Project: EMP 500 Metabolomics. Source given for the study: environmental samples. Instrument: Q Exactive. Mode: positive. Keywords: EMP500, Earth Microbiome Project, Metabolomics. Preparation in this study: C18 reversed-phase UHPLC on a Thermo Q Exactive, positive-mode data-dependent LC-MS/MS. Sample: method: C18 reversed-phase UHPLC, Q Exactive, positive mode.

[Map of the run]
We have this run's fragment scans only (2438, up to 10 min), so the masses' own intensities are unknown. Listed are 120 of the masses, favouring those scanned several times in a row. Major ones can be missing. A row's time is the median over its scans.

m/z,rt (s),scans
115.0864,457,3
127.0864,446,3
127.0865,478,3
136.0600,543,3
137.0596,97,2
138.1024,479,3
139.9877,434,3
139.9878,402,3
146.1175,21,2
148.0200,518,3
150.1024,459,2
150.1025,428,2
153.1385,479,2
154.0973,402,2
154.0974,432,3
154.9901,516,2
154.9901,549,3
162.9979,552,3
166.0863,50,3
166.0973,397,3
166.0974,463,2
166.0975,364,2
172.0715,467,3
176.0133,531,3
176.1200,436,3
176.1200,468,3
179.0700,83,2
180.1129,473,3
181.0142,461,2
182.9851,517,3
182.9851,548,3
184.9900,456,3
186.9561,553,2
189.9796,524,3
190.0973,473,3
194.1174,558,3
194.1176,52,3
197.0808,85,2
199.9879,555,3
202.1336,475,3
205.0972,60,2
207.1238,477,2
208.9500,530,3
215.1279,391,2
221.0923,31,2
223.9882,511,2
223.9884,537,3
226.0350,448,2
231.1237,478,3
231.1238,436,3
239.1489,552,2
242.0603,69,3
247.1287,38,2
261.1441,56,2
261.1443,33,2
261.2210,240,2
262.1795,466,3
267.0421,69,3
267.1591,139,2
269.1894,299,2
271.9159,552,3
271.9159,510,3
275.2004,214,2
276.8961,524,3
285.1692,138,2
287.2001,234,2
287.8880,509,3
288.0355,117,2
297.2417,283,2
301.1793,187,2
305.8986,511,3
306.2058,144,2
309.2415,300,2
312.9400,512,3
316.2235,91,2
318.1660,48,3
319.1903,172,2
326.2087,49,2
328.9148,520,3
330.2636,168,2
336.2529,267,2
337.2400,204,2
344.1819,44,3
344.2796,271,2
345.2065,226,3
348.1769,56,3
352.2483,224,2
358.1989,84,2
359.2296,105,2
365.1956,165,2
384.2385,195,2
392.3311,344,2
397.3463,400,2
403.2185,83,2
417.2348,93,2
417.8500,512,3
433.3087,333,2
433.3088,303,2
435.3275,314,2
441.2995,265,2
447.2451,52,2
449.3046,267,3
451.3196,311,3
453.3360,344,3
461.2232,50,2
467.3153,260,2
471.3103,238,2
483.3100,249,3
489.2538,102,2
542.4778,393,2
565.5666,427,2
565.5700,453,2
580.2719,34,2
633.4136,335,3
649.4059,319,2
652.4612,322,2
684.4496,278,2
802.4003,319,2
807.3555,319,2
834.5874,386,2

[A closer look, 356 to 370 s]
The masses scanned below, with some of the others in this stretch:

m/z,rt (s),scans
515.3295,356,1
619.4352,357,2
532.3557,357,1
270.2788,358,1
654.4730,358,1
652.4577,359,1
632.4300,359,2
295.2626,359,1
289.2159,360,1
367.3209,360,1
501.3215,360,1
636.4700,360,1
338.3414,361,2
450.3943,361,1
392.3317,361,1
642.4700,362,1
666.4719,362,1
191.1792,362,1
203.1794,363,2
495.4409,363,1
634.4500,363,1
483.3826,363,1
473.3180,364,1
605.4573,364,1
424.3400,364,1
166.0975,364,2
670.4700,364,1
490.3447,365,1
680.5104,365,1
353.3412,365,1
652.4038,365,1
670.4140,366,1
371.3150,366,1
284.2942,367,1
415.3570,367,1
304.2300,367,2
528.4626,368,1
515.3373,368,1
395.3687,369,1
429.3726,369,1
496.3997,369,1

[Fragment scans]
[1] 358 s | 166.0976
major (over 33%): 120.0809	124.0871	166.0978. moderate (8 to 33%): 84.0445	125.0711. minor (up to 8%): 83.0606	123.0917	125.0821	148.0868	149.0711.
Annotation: Peaks explained: 125.0711 C6H9N2O+, 124.0871 C6H10N3+. Likely formula C8H11N3O ([M+H]+, ion C8H12N3O+).

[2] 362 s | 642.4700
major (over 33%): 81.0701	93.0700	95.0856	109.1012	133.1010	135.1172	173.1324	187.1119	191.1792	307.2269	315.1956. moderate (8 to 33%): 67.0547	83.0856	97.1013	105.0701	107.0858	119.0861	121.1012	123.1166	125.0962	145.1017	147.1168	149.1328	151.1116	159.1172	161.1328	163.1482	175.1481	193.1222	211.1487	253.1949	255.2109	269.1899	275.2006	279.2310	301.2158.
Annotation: Best ion formula, uncertain: C37H65NNaO6+. Another ion of the same compound would help confirm this.

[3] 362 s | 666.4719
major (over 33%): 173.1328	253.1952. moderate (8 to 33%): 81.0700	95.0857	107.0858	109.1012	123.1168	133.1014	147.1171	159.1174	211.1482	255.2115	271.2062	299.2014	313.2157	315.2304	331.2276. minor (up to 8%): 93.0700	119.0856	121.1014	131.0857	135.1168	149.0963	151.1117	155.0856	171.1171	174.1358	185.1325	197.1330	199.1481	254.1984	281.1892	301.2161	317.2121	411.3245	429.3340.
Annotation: Fragments: 313.2157 C21H29O2+, 253.1952 C19H25+, 173.1328 C13H17+. Likely formula C41H60O6 ([M+NH4]+, ion C41H64NO6+). Class: Prenol lipids.

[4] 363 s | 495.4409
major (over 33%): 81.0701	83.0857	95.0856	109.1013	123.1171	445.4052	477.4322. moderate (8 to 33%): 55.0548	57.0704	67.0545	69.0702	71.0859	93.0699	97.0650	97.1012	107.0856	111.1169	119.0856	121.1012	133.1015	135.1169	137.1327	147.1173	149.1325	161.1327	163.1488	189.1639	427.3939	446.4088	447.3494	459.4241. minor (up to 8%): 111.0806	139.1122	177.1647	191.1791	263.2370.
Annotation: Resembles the [M+H]+ spectrum of MG 24:1 (m/z 441.3938); the precursor differs by +C4H6. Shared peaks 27, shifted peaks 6. Formula C31H58O4, [M+H]+. The link is tentative.

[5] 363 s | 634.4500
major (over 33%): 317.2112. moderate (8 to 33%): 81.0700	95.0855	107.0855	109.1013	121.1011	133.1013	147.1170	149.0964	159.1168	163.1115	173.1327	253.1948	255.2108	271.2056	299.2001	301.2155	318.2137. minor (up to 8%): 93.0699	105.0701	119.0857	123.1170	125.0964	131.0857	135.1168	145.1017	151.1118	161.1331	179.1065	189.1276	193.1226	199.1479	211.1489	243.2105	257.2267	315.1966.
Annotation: Best ion formula, uncertain: C40H60NO5+. Another ion of the same compound would help confirm this.

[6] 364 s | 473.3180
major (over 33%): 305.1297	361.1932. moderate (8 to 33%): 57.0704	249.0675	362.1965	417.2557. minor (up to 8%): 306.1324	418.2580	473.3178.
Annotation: Likely formula C29H45O3P ([M+H]+, ion C29H46O3P+). Class: Benzene and substituted derivatives.
Candidates for C29H45O3P [M+H]+, with the chance of each: CC(C)(C)c1ccc(OP(C)(=O)Oc2ccc(C(C)(C)C)cc2C(C)(C)C)c(C(C)(C)C)c1: 0.25; bis(2,4-ditert-butylphenyl) methyl phosphite, COP(Oc1ccc(C(C)(C)C)cc1C(C)(C)C)Oc1ccc(C(C)(C)C)cc1C(C)(C)C: 0.14; Cc1cc(C(C)(C)C)c(OP(O)Oc2ccc(C(C)(C)C)cc2C(C)(C)C)c(C(C)(C)C)c1: 0.11; not listed: 0.50

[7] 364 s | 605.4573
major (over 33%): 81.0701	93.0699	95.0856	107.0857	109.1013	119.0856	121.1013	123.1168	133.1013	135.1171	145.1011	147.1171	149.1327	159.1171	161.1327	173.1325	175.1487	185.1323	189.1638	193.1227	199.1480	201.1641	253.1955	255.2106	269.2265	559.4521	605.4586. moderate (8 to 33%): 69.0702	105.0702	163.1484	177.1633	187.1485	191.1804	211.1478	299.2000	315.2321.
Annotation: Losses from the precursor: CH2O2 to 559.4521. Best ion formula, uncertain: C40H61O4+.

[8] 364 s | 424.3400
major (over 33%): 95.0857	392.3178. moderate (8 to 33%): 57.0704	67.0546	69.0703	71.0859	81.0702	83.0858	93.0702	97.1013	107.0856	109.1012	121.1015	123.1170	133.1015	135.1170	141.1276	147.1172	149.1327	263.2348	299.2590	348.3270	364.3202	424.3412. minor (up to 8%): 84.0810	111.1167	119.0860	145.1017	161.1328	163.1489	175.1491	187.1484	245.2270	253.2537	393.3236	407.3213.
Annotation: Losses from the precursor: C2H4O2 to 364.3202. Best ion formula, uncertain: C25H46NO4+.

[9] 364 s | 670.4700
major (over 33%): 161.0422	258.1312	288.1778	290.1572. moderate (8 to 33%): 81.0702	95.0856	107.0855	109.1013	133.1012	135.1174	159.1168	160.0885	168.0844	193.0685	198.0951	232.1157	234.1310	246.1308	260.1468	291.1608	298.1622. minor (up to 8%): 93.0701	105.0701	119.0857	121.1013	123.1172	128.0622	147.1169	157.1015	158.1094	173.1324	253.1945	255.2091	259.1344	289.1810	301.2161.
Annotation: Fragments with one fitting formula: 109.1013 C8H13+, 107.0855 C8H11+, 95.0856 C7H11+, 93.0701 C7H9+, 81.0702 C6H9+. Formula candidates: C37H68NO7S+ 0.80. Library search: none.

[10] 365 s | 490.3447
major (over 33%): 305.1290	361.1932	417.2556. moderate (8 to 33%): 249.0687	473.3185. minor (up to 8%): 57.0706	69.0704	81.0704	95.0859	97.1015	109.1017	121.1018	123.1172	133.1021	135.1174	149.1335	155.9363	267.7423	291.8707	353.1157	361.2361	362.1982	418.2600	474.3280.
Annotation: Appears at about the same time as scan 6, and the two masses fit one molecule, C29H45O3P, as [M+H]+ there and [M+NH4]+ here. The ion is then C29H49NO3P+.

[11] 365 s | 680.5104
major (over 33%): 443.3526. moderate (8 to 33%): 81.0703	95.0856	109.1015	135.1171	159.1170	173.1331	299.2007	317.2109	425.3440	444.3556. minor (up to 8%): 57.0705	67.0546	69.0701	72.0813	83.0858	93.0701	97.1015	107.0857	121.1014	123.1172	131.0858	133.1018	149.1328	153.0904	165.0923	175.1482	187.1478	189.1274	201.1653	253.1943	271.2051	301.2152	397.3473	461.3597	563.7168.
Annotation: Fragments with one fitting formula: 173.1331 C13H17+, 109.1015 C8H13+, 107.0857 C8H11+, 95.0856 C7H11+, 81.0703 C6H9+. No confident formula. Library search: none.

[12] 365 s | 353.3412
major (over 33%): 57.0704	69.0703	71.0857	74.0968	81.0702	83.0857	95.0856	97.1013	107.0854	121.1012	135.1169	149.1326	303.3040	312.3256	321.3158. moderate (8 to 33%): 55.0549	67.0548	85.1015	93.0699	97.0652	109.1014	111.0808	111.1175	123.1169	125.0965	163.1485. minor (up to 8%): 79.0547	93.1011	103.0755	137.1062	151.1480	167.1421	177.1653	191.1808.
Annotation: Losses from the precursor: CH4O to 321.3158. Ion formula C23H45O2+; adduct and structure open. Class: Fatty Acyls.

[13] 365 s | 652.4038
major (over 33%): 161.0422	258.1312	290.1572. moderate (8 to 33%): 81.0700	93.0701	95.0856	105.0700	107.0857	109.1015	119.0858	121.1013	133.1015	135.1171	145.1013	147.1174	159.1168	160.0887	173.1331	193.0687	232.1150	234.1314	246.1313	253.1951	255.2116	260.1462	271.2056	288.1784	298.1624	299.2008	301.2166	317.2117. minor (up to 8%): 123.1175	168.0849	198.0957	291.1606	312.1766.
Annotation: Fragments with one fitting formula: 173.1331 C13H17+, 109.1015 C8H13+, 107.0857 C8H11+, 95.0856 C7H11+, 81.0700 C6H9+. No confident formula. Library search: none.

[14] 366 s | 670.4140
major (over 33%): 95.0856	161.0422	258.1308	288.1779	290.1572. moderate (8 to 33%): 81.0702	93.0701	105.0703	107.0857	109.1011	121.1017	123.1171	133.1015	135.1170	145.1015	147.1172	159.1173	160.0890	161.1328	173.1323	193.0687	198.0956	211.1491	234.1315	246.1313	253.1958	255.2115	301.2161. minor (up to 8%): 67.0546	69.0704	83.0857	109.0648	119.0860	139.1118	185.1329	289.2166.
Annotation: Fragments with one fitting formula: 109.1011 C8H13+, 107.0857 C8H11+, 95.0856 C7H11+, 93.0701 C7H9+, 81.0702 C6H9+. No confident formula. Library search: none.

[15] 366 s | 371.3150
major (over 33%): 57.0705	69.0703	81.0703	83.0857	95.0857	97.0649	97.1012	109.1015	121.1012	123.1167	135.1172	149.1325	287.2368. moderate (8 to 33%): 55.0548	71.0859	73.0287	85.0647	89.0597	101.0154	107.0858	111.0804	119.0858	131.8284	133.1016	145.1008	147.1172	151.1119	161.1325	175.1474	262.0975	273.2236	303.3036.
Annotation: Assigned ions: 97.1012 C7H13+, 97.0649 C6H9O+, 95.0857 C7H11+, 69.0703 C5H9+. Likely the lipid MG 19:1 (C22H42O4, [M+H]+).

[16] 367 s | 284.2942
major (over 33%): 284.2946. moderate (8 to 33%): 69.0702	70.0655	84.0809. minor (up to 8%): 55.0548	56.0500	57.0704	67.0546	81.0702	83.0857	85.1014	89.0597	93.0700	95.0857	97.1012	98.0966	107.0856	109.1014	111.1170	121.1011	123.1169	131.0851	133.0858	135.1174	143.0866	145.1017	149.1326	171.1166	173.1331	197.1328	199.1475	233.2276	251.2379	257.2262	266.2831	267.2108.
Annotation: Ion formula C18H38NO+; adduct and structure open.

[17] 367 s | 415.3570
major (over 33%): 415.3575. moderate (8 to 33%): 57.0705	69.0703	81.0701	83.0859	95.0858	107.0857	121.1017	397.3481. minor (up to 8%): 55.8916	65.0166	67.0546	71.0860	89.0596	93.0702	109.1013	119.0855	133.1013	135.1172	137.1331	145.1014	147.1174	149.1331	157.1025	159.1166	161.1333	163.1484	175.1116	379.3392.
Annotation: Likely formula C28H46O2 ([M+H]+, ion C28H47O2+). Class: Steroids and steroid derivatives.
Candidates for C28H46O2 [M+H]+, with the chance of each: 7-Ketocampesterol, CC(C)C(C)CCC(C)C1CCC2C3C(=O)C=C4CC(O)CCC4(C)C3CCC12C: 0.12; CC(C)C(C)CCC(C)C1CCC2C3C(C=O)=C4CC(O)CCC4(C)C3CCC12C: 0.10; 5a-Campestan-3,6-dion, CC(C)C(C)CCC(C)C1CCC2C3CC(=O)C4CC(=O)CCC4(C)C3CCC12C: 0.04; CCC(CCCC1CCC2C3C(=O)C=C4CC(O)CCC4(C)C3CCC12C)C(C)C: 0.04; CC(CCCC(C)(C)C)C1CCC2C3C(=O)C=C4CC(O)CCC4(C)C3CCC12C: 0.03; not listed: 0.67

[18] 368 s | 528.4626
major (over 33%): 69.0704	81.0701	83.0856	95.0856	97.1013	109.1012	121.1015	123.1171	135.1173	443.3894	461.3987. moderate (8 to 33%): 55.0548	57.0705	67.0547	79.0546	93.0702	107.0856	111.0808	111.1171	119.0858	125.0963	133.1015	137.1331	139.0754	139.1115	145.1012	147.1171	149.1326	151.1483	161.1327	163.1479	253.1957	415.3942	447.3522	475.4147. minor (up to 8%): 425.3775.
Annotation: Best ion formula, uncertain: C31H62NO5+.

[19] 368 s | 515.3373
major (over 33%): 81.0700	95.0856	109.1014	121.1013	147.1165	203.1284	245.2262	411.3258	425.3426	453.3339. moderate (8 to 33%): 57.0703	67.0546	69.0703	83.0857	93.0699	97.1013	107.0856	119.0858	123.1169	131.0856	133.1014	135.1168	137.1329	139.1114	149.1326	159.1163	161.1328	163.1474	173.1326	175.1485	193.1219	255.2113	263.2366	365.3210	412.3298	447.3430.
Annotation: Fragments with one fitting formula: 109.1014 C8H13+, 107.0856 C8H11+, 97.1013 C7H13+, 95.0856 C7H11+, 81.0700 C6H9+. No confident formula. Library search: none.

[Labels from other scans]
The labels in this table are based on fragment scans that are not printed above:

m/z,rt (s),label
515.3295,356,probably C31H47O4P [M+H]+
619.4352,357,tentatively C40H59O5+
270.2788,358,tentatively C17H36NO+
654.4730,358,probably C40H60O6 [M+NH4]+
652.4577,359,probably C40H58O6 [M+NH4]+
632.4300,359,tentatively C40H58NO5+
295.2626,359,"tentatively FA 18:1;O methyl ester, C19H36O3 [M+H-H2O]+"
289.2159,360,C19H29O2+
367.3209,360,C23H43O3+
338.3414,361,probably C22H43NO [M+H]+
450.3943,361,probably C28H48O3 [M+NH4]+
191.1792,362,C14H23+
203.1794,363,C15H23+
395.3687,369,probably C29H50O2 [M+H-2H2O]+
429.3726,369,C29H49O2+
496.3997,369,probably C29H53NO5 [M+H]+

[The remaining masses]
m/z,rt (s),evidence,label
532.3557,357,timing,probably [M+NH4]+ of the molecule that gives 515.3295 (C31H47O4P)
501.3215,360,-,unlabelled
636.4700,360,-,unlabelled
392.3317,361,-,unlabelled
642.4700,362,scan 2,tentatively C37H65NNaO6+
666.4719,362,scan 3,probably C41H60O6 [M+NH4]+
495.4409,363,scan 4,probably C31H58O4 [M+H]+
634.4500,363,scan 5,tentatively C40H60NO5+
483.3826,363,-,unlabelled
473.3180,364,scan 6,probably C29H45O3P [M+H]+
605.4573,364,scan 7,tentatively C40H61O4+
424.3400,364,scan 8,tentatively C25H46NO4+
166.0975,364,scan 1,probably C8H11N3O [M+H]+
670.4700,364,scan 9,unlabelled
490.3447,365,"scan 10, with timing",probably [M+NH4]+ of the molecule that gives 473.3180 (C29H45O3P)
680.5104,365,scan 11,unlabelled
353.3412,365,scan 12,C23H45O2+
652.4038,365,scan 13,unlabelled
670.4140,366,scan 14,unlabelled
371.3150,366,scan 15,"likely MG 19:1, C22H42O4 [M+H]+"
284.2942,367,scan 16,C18H38NO+
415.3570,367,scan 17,probably C28H46O2 [M+H]+
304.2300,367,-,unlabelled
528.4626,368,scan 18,tentatively C31H62NO5+
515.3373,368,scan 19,unlabelled

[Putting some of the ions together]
- At 356 s, 2 masses probably come from one molecule, C31H47O4P: 515.3295 [M+H]+ and 532.3557 [M+NH4]+.
- At 364 s, 2 masses probably come from one molecule, C29H45O3P: 473.3180 [M+H]+ and 490.3447 [M+NH4]+.